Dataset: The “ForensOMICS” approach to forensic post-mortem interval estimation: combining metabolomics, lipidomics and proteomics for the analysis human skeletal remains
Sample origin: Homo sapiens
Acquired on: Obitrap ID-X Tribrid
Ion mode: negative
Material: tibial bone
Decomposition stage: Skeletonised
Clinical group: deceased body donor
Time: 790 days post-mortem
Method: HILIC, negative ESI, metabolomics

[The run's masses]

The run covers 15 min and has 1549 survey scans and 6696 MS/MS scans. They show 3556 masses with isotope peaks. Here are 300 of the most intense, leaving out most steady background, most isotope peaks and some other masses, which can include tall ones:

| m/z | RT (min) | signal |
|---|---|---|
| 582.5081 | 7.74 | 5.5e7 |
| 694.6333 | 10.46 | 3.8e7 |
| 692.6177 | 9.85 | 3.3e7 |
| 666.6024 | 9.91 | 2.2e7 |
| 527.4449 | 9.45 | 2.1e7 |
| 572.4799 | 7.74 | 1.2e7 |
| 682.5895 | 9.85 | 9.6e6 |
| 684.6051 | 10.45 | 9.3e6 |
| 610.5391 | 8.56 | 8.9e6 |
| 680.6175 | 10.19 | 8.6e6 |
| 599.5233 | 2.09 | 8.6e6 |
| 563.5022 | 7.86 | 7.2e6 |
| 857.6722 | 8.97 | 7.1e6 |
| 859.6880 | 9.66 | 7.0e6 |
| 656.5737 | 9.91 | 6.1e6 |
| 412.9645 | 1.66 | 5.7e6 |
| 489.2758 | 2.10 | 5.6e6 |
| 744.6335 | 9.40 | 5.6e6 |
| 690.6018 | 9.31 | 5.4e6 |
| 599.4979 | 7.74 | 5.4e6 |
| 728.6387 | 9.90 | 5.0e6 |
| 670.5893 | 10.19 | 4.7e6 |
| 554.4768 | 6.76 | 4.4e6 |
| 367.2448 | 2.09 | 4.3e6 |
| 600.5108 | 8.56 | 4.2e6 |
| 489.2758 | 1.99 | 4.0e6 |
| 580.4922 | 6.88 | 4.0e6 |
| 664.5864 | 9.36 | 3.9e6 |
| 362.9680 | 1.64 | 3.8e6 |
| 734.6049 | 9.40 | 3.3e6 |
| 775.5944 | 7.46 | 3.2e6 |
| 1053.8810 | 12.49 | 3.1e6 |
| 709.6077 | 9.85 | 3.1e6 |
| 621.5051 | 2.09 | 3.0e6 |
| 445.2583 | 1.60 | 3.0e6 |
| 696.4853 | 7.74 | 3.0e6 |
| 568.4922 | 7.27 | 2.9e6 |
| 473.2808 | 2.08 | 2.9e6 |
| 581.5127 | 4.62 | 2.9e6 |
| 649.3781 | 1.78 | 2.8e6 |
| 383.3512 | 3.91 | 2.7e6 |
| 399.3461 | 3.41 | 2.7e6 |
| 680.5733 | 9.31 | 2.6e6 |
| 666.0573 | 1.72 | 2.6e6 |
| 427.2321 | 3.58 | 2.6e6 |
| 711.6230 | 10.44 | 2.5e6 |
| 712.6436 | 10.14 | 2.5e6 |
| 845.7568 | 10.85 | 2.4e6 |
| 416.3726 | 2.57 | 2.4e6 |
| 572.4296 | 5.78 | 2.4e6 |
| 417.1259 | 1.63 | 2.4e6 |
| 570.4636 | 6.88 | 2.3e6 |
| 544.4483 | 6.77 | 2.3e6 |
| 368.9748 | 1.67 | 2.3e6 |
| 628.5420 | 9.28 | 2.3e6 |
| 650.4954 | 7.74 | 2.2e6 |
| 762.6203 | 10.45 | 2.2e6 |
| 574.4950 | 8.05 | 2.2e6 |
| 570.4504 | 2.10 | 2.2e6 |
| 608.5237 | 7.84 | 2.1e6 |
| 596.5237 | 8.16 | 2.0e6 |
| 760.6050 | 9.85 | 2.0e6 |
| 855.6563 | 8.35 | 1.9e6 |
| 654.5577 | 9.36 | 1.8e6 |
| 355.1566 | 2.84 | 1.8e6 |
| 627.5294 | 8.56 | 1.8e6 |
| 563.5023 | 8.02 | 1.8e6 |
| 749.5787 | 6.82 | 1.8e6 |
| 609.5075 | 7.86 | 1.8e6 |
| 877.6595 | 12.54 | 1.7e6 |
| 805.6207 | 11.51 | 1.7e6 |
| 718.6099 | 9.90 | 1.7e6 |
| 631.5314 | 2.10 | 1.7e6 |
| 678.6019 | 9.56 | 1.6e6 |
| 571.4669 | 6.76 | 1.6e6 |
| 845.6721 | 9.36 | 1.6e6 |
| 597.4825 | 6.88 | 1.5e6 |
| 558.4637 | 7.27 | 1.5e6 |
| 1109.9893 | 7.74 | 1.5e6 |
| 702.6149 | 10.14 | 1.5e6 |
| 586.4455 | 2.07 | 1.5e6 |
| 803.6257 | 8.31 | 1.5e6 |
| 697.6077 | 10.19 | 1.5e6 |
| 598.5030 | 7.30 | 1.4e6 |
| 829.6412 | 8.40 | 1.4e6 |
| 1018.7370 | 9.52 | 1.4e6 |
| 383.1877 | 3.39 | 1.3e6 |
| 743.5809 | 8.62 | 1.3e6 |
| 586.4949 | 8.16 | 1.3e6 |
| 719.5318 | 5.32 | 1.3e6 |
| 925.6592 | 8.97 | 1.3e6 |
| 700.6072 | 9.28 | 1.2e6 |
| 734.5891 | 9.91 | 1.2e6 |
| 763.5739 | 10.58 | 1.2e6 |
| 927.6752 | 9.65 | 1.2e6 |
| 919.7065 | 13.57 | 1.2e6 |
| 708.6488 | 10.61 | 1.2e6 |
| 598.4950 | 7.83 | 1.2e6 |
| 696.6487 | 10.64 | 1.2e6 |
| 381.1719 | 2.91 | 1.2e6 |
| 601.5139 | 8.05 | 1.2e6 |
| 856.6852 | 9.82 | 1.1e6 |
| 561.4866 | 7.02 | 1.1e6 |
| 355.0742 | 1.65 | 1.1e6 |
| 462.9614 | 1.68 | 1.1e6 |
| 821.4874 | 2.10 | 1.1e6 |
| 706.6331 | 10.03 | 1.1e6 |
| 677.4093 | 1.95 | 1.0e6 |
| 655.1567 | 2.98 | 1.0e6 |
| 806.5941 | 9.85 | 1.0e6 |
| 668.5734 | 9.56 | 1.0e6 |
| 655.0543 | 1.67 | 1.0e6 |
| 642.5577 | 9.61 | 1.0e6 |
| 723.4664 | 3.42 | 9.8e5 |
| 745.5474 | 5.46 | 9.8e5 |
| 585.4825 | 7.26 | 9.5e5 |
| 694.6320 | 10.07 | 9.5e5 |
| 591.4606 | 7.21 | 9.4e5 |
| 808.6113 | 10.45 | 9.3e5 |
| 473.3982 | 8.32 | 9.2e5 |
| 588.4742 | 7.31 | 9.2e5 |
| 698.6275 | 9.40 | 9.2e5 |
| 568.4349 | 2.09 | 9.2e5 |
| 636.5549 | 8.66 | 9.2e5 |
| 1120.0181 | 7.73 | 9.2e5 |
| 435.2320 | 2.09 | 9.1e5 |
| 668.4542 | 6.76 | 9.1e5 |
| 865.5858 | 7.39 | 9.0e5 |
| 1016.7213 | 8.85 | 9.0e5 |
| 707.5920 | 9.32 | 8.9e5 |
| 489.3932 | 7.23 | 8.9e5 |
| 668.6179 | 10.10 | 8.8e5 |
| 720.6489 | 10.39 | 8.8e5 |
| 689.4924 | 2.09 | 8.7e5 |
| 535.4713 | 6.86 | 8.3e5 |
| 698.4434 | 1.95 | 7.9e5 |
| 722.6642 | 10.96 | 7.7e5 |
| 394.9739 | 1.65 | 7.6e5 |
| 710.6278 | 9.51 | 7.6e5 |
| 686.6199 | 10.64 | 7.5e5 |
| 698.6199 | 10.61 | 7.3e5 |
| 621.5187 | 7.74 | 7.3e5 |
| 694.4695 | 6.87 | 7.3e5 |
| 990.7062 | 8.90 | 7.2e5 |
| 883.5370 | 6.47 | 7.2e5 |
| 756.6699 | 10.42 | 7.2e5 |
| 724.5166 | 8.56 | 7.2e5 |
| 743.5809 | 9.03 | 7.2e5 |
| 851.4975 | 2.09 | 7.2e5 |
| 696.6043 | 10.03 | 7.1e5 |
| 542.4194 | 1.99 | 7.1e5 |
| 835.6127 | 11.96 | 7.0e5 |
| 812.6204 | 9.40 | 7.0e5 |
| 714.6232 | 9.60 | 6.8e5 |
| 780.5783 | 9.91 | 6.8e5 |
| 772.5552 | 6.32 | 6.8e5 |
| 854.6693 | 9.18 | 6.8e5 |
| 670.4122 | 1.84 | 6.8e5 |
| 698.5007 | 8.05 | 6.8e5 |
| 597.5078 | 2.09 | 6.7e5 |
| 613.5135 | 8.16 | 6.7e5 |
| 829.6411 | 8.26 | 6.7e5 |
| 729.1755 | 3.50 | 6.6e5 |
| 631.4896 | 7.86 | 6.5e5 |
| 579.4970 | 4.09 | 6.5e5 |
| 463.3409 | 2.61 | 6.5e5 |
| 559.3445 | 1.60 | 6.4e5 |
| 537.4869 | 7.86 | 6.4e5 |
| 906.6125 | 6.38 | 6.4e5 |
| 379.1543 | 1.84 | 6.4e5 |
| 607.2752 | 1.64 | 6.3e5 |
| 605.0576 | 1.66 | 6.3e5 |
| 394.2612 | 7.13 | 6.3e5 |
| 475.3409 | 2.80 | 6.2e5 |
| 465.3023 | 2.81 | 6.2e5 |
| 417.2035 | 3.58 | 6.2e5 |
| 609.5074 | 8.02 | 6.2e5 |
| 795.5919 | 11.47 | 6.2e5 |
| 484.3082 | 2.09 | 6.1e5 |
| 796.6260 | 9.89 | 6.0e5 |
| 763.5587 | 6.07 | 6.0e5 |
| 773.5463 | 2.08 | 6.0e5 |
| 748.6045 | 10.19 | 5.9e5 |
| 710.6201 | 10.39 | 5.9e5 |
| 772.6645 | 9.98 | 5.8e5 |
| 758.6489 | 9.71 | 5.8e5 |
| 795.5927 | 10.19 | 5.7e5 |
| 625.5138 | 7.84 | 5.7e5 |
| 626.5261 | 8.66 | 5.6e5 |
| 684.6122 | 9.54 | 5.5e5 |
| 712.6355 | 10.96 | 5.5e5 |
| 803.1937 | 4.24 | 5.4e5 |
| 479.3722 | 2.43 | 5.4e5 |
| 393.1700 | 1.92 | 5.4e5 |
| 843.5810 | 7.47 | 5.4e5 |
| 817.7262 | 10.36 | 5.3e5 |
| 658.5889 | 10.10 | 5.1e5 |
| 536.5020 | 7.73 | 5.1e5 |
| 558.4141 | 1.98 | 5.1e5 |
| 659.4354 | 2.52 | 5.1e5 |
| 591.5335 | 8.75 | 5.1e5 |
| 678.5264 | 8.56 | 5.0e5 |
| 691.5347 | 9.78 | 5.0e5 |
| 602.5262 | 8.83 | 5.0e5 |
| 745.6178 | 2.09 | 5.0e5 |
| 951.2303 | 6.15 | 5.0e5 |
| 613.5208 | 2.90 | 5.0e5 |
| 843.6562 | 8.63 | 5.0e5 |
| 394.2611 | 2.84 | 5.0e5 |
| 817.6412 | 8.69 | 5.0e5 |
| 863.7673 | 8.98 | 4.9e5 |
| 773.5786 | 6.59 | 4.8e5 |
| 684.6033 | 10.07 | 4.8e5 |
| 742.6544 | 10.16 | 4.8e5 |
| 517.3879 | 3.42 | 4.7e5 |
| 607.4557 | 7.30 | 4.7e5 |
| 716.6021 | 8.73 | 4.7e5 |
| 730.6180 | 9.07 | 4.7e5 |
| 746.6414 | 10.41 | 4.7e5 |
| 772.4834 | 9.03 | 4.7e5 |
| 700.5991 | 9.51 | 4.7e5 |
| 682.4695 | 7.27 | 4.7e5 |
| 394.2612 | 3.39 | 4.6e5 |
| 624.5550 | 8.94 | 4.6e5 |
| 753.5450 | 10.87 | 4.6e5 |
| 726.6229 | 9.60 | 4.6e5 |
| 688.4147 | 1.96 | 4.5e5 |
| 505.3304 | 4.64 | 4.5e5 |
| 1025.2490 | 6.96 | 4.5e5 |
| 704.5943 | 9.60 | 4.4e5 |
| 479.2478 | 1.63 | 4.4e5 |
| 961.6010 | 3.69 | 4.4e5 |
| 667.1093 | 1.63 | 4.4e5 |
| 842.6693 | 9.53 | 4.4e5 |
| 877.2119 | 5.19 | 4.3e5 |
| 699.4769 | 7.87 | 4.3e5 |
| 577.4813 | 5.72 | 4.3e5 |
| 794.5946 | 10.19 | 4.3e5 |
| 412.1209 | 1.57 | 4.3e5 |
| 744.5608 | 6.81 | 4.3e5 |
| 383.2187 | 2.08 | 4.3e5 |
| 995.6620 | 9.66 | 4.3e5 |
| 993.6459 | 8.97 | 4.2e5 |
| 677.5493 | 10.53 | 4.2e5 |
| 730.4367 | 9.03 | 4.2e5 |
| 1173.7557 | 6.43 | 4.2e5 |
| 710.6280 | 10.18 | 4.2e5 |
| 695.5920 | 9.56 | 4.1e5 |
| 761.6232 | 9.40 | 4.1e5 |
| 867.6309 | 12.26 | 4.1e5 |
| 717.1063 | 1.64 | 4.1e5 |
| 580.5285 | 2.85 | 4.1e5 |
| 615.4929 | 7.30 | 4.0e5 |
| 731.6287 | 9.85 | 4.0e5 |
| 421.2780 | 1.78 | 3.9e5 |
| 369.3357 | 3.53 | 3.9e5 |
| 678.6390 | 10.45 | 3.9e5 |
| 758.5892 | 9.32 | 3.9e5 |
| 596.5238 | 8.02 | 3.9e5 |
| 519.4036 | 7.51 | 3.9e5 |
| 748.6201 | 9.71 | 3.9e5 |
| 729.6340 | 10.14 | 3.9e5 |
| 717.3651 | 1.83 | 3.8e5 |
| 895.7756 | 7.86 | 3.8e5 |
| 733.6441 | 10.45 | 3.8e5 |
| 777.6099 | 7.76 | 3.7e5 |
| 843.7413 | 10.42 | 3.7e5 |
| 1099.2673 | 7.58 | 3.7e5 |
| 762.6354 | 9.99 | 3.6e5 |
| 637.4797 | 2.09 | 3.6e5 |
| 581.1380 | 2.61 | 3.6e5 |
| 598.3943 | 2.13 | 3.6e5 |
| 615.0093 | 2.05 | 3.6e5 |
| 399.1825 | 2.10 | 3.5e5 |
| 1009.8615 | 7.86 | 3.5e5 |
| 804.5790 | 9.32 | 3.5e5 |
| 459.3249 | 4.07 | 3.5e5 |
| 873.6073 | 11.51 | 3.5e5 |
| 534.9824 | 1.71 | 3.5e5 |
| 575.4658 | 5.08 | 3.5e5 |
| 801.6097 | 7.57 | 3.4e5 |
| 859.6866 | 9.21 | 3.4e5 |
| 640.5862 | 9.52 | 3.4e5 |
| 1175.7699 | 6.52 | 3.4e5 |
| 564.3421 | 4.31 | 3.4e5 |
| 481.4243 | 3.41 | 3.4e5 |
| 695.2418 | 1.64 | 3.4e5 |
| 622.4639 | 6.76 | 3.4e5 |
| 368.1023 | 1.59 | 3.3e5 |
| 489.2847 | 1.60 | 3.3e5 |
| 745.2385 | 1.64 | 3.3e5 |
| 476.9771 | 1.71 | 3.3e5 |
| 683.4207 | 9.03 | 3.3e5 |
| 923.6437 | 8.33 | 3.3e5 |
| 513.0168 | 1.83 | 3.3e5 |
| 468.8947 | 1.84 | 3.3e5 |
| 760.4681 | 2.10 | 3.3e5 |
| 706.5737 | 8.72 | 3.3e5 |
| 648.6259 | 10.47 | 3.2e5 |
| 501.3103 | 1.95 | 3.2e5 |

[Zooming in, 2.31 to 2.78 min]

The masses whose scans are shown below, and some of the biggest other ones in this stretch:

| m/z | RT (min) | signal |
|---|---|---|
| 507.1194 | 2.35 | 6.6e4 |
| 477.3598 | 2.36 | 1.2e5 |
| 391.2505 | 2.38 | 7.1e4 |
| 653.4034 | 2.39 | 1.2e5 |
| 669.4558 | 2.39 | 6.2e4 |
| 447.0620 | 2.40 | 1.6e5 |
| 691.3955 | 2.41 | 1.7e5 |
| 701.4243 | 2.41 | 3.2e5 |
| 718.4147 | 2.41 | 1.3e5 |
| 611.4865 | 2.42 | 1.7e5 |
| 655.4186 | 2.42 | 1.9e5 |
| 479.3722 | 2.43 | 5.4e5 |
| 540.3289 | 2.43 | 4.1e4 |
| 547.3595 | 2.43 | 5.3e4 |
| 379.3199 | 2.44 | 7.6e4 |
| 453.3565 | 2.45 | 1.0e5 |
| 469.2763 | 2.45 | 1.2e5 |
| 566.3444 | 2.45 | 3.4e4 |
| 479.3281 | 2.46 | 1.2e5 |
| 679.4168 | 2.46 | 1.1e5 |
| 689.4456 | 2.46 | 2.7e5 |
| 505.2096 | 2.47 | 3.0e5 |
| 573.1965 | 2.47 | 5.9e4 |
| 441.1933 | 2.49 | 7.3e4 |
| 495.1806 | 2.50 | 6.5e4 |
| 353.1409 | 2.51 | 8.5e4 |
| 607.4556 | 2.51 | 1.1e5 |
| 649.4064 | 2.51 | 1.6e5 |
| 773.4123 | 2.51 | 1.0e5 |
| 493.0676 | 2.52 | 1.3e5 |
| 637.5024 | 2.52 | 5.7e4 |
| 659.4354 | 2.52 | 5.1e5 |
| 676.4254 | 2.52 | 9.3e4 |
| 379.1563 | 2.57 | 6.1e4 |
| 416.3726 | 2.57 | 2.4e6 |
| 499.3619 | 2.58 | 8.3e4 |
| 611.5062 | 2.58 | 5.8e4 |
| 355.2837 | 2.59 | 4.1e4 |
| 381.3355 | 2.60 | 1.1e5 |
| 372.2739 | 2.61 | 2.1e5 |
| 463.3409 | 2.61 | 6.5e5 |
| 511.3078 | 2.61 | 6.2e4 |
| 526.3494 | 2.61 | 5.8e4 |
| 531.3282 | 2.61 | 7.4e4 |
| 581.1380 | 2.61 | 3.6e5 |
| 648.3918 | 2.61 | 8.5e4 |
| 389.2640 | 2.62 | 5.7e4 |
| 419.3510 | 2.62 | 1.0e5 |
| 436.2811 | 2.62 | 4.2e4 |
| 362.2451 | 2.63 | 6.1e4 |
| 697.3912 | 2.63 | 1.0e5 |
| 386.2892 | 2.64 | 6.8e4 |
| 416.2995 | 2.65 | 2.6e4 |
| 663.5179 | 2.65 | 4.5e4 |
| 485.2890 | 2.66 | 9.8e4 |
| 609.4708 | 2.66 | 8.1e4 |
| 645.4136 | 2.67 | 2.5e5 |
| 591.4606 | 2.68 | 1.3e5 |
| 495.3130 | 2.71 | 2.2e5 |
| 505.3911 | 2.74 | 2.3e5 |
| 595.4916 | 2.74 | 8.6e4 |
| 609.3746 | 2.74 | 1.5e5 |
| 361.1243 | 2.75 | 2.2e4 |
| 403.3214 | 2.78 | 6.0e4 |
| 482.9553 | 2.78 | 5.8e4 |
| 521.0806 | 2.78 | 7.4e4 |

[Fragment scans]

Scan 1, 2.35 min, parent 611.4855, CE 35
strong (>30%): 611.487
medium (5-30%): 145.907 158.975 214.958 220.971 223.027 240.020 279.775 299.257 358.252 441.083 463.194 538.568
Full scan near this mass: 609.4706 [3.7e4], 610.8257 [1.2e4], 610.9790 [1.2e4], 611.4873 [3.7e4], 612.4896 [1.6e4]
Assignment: Best ion formula, uncertain: C36H67O7-. A better scan would help confirm this. Some main peaks are unassigned, so the spectrum may be mixed.

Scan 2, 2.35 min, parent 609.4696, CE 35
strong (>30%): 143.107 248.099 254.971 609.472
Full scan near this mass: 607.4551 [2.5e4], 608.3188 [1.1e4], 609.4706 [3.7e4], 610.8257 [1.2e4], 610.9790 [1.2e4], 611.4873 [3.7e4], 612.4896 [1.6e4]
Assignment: Composition C36H65O7-; not identified further. A better scan would help confirm this.

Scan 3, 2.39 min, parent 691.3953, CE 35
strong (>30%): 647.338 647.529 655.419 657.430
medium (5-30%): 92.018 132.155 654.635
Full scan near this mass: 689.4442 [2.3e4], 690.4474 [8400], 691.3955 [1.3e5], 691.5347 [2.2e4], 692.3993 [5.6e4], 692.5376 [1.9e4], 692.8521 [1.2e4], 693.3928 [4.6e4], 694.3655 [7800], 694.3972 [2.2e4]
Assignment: Composition C39H60ClO8-; not identified further. Another ion of the same compound would help confirm this. Some main peaks are unassigned, so the spectrum may be mixed.

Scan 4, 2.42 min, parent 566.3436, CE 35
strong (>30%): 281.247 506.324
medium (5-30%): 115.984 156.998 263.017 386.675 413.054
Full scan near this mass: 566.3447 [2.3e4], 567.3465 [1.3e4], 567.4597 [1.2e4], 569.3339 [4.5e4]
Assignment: LPC 18:1, C26H52NO7P, [M+HCOO]-; lysophosphatidylcholine by its class-specific fragments.
Peak formulas, by exact mass:
- 281.247 C18H33O2-
- 506.324 C25H49NO7P- (C2H4O2 lost)

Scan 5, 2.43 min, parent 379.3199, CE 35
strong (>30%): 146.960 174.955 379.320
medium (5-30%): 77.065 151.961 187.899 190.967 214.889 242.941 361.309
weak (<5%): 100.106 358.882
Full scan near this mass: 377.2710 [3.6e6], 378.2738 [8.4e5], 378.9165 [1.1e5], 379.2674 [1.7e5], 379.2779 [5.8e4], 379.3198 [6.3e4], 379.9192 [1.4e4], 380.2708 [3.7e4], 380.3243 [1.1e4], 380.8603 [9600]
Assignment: Best ion formula, uncertain: C24H43O3-. Another ion of the same compound would help confirm this. Some main peaks are unassigned, so the spectrum may be mixed. The spectrum may be mixed.

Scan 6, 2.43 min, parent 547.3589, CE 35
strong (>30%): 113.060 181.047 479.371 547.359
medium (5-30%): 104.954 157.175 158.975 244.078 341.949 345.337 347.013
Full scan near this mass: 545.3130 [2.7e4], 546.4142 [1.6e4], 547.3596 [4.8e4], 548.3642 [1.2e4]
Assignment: Best ion formula, uncertain: C30H52NaO7-. Another ion of the same compound would help confirm this.
Peak formulas, by exact mass:
- 113.060 C6H9O2-
- 181.047 C7H10NaO4-
- 345.337 C21H45O3-
- 547.359 C30H52NaO7- (precursor)

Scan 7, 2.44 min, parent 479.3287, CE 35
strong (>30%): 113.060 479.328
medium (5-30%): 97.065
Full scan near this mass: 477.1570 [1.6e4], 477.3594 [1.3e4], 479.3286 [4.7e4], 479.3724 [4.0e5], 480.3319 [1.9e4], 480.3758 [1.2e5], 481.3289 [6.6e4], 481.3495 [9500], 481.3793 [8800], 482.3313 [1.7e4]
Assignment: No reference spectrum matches. Ranked ion formulas (unconfirmed): C29H48ClO3- 0.12. The spectrum may be mixed.

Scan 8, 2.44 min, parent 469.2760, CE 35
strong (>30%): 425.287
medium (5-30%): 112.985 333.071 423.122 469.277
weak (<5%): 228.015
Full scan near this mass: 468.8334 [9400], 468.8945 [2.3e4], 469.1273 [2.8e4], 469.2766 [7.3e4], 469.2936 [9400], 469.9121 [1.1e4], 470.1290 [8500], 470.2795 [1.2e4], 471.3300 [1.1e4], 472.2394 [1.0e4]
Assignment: Best ion formula, uncertain: C23H40F3O6-. Another ion of the same compound would help confirm this. The spectrum may be mixed.
Peak formulas, by exact mass:
- 112.985 C2F3O2-
- 425.287 C22H40F3O4- (CO2 lost)
- 469.277 C23H40F3O6- (precursor)

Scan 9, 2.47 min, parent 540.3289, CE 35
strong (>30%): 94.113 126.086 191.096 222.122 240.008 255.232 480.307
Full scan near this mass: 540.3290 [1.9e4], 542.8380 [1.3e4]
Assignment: Level 3: LPC 16:0 | C24H50NO7P | [M+HCOO]-.
Peak formulas, by exact mass:
- 255.232 C16H31O2-
- 480.307 C23H47NO7P- (C2H4O2 lost)

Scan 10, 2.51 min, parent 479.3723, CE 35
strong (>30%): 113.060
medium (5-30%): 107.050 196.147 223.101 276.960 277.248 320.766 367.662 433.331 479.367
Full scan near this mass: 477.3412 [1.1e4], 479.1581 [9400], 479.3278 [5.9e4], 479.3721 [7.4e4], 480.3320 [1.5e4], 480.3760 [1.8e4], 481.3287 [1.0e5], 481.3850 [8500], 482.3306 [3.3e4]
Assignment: Best ion formula, uncertain: C29H51O5-. A better scan would help confirm this.
Peak formulas, by exact mass:
- 107.050 C7H7O-
- 113.060 C6H9O2-
- 433.331 C27H45O4- (C2H6O lost)
- 479.367 C29H51O5- (precursor)

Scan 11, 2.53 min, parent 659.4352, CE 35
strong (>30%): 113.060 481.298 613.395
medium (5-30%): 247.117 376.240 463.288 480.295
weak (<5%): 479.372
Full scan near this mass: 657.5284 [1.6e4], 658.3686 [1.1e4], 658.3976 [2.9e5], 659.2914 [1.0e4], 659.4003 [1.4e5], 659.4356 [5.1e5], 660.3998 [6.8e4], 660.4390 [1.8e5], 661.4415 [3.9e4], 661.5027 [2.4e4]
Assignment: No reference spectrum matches. Ranked ion formulas (unconfirmed): C35H63O11- 0.73. If C35H63O11-: fragment formulas: 613.395 C33H57O10-, 481.298 C23H45O10-, 479.372 C29H51O5-, 463.288 C23H43O9-, 247.117 C11H19O6-, 113.060 C6H9O2-. Losses from the precursor: C2H6O to 613.395.

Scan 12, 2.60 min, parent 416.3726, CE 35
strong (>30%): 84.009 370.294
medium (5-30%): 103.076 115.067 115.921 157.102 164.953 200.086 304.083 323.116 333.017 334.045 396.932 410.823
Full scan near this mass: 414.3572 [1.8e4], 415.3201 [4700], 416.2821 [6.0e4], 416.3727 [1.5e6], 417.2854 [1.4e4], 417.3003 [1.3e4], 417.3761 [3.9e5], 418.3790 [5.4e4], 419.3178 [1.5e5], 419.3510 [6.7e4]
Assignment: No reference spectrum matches. Formula: undetermined.

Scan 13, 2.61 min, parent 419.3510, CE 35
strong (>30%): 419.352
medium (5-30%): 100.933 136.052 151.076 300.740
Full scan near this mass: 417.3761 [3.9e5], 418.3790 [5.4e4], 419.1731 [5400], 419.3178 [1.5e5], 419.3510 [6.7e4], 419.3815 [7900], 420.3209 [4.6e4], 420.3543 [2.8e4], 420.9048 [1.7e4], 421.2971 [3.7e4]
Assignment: Best ion formula, uncertain: C27H47O3-. Another ion of the same compound would help confirm this. The spectrum may be mixed.
Peak formulas, by exact mass:
- 151.076 C9H11O2-
- 419.352 C27H47O3- (precursor)

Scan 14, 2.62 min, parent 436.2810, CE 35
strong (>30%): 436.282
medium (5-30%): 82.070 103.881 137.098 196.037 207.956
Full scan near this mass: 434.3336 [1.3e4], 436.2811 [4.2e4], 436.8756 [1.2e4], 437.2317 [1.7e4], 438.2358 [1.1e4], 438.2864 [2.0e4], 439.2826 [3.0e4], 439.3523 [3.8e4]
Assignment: Best ion formula, uncertain: C21H43NO6P-. A better scan would help confirm this.

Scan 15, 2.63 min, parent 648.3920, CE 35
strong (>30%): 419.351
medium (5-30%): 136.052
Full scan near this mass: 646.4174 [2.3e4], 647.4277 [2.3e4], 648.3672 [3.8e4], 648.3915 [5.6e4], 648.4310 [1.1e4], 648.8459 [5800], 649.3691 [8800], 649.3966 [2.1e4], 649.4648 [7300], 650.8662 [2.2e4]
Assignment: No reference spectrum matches. Ranked ion formulas (unconfirmed): C32H58NO12- 0.11; C39H54NO7- 0.10.

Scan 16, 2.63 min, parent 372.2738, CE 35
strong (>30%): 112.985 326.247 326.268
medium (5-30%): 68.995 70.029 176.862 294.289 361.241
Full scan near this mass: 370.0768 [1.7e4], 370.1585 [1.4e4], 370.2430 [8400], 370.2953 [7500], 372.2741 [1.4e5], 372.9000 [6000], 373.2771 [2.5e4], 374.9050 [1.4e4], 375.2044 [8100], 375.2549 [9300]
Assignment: Composition C20H38NO5-; not identified further. A better scan would help confirm this.
Peak formulas, by exact mass:
- 70.029 C3H4NO-
- 326.268 C19H36NO3- (CH2O2 lost)

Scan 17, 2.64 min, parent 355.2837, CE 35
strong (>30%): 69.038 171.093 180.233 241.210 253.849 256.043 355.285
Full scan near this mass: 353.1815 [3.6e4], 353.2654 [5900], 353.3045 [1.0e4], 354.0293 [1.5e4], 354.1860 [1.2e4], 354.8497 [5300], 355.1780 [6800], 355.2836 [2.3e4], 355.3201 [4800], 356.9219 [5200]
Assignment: Best ion formula, uncertain: C21H39O4-. A better scan would help confirm this. Some main peaks are unassigned, so the spectrum may be mixed.

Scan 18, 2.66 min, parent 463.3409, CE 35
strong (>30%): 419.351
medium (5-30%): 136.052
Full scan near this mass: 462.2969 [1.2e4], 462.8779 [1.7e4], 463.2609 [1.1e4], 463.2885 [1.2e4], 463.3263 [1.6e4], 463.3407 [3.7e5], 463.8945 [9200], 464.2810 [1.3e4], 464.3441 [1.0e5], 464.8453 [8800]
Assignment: Composition C28H47O5-; not identified further. Class: Prenol lipids.
Peak formulas, by exact mass:
- 419.351 C27H47O3- (CO2 lost)

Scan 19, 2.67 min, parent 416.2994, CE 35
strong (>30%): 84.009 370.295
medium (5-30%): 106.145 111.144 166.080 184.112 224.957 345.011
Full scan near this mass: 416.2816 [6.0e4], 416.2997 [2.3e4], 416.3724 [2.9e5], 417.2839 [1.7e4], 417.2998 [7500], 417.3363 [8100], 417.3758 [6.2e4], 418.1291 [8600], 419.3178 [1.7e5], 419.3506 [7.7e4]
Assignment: Best ion formula, uncertain: C22H42NO6-. A better scan would help confirm this. The spectrum may be mixed.
Peak formulas, by exact mass:
- 84.009 C3H2NO2-
- 184.112 C13H14N-
- 370.295 C21H40NO4- (CH2O2 lost)

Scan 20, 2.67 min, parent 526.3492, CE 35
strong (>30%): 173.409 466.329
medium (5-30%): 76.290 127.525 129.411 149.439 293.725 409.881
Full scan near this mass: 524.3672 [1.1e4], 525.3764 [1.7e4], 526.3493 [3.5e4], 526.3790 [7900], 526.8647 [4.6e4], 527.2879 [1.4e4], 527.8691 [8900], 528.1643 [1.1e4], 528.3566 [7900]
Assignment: Composition C25H53NO8P-; not identified further. A better scan would help confirm this. Some main peaks are unassigned, so the spectrum may be mixed. The spectrum may be mixed.

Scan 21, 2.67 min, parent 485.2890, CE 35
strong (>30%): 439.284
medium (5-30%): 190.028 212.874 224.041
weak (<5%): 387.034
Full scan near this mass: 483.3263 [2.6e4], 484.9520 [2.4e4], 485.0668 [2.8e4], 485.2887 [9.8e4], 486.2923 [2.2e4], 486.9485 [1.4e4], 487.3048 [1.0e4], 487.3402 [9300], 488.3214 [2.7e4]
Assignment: Best ion formula, uncertain: C29H41O6-.
Peak formulas, by exact mass:
- 439.284 C28H39O4- (CH2O2 lost)

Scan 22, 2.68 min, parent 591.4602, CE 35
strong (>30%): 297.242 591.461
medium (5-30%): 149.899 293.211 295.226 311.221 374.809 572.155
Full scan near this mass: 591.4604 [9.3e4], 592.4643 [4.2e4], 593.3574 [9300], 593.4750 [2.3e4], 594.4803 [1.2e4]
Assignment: Best ion formula, uncertain: C36H63O6-. Class: Fatty Acyls.
Peak formulas, by exact mass:
- 293.211 C18H29O3-
- 295.226 C18H31O3-
- 297.242 C18H33O3-
- 311.221 C18H31O4-
- 591.461 C36H63O6- (precursor)

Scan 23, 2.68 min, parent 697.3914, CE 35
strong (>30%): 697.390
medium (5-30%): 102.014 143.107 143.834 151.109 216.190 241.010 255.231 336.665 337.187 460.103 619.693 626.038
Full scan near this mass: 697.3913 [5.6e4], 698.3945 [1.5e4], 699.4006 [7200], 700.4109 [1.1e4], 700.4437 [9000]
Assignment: The fragments point to phosphatidylinositol: PI 8:0_16:0, C33H63O13P, [M-H]-. The spectrum gives chain length, not branching or attachment site.
Peak formulas, by exact mass:
- 143.107 C8H15O2-
- 241.010 C6H10O8P-
- 255.231 C16H31O2-
- 337.187 C15H29O8-
- 697.390 C33H62O13P- (precursor)

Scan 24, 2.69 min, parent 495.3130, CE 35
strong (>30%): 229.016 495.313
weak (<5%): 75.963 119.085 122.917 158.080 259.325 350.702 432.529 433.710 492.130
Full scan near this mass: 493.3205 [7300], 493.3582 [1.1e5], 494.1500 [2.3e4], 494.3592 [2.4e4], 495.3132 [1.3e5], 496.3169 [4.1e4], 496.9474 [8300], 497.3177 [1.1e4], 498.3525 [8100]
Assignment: Composition C28H47O5S-; not identified further. Class: Prenol lipids. A better scan would help confirm this.
Peak formulas, by exact mass:
- 119.085 C9H11-
- 229.016 C9H9O5S-
- 495.313 C28H47O5S- (precursor)

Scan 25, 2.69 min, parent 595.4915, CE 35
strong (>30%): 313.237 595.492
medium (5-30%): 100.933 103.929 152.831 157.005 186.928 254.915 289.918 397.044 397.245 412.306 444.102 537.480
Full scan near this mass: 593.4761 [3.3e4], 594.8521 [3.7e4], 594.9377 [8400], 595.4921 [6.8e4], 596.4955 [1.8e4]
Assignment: Composition C36H67O6-; not identified further. A better scan would help confirm this.

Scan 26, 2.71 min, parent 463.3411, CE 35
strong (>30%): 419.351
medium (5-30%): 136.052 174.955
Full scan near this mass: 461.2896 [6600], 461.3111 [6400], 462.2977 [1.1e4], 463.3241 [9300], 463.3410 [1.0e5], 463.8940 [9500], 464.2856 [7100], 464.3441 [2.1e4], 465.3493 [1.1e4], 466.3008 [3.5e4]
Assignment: Composition C28H47O5-; not identified further.
Peak formulas, by exact mass:
- 419.351 C27H47O3- (CO2 lost)

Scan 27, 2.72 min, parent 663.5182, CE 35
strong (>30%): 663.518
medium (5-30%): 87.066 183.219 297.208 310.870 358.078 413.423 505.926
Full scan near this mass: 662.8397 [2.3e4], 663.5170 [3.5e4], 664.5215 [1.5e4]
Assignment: Best ion formula, uncertain: C44H69O4-. What was isolated is the M+2 isotope of that ion.

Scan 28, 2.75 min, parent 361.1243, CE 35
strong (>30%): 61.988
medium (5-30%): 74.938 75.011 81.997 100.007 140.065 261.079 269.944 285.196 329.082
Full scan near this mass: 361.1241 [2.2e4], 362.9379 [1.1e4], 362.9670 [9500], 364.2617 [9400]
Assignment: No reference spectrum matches. Ranked ion formulas (unconfirmed): C18H21N2O4S- 0.14.

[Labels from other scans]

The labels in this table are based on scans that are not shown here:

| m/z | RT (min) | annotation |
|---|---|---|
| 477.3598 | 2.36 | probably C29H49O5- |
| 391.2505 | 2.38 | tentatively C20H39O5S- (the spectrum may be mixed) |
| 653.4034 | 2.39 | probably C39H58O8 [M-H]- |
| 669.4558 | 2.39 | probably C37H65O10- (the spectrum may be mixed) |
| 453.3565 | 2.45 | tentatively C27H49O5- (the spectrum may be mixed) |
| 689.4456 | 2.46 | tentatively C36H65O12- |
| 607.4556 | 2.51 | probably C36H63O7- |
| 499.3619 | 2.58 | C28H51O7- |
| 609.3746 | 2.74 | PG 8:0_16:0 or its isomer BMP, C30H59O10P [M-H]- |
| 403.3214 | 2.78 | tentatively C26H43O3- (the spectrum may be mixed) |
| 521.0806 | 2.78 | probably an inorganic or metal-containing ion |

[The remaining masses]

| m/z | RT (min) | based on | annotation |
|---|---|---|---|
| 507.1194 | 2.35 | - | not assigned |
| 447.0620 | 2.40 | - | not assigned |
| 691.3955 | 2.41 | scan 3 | probably C39H60ClO8- (the spectrum may be mixed), which with 655.4186, 701.4243 and 718.4147 fits [M+Cl]- of C39H60O8 |
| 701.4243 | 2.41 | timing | probably [M+HCOO]- of the molecule that gives 691.3955 (C39H60O8) |
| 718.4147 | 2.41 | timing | probably [M+NO3]- of the molecule that gives 691.3955 (C39H60O8) |
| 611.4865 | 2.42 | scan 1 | tentatively C36H67O7- (the spectrum may be mixed) |
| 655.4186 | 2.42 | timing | probably [M-H]- of the molecule that gives 691.3955 (C39H60O8) |
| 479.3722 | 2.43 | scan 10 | tentatively C29H51O5- |
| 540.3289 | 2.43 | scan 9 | LPC 16:0, C24H50NO7P [M+HCOO]- |
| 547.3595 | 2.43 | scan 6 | tentatively C30H52NaO7- |
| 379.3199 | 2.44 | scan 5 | tentatively C24H43O3- (the spectrum may be mixed) |
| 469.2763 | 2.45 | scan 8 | tentatively C23H40F3O6- (the spectrum may be mixed) |
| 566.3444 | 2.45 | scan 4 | LPC 18:1, C26H52NO7P [M+HCOO]- |
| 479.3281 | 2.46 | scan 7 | not assigned |
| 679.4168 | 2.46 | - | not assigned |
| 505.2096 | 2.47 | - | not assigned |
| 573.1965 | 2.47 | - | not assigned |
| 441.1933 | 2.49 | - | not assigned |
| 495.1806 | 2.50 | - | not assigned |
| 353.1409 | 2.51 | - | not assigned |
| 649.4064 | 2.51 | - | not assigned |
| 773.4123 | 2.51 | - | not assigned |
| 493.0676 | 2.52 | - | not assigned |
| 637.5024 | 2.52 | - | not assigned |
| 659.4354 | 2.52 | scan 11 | not assigned |
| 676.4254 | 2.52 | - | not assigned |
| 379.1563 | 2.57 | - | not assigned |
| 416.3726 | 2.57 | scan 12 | not assigned |
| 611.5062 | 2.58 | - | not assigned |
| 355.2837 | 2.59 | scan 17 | tentatively C21H39O4- (the spectrum may be mixed) |
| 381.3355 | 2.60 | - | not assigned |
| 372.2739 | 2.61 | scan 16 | probably C20H38NO5-, which with 362.2451 and 389.2640 fits [M+HCOO]- of C19H37NO3 |
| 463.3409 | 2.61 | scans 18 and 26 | C28H47O5- |
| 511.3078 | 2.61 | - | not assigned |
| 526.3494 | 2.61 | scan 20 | probably C25H53NO8P- (the spectrum may be mixed) |
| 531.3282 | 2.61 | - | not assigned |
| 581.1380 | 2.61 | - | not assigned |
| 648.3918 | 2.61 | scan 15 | not assigned |
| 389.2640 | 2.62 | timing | probably [M+NO3]- of the molecule that gives 372.2739 (C19H37NO3) |
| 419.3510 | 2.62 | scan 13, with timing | C27H47O3-, probably an in-source fragment of the molecule that gives 463.3409 (C28H47O5-) |
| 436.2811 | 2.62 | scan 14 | tentatively C21H43NO6P- |
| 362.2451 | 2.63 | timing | probably [M+Cl]- of the molecule that gives 372.2739 (C19H37NO3) |
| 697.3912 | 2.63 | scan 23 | PI 8:0_16:0, C33H63O13P [M-H]- |
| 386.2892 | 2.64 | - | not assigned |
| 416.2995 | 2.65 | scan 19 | tentatively C22H42NO6- (the spectrum may be mixed) |
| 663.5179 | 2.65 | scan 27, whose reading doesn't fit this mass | not assigned |
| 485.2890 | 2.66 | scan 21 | tentatively C29H41O6- |
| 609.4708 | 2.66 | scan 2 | probably C36H65O7- |
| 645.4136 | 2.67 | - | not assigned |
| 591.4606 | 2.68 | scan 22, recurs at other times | tentatively C36H63O6- (perhaps background, or a peak's tail) |
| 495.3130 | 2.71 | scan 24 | probably C28H47O5S- |
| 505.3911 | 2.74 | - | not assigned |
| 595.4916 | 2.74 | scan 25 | probably C36H67O6- |
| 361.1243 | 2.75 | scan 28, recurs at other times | not assigned (perhaps background, or a peak's tail) |
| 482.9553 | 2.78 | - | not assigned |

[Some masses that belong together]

- At 2.41 min, 4 masses probably come from one molecule, C39H60O8: 691.3955 [M+Cl]-, 655.4186 [M-H]-, 701.4243 [M+HCOO]- and 718.4147 [M+NO3]-.
- At 2.61 min, 3 masses probably come from one molecule, C19H37NO3: 372.2739 [M+HCOO]-, 362.2451 [M+Cl]- and 389.2640 [M+NO3]-.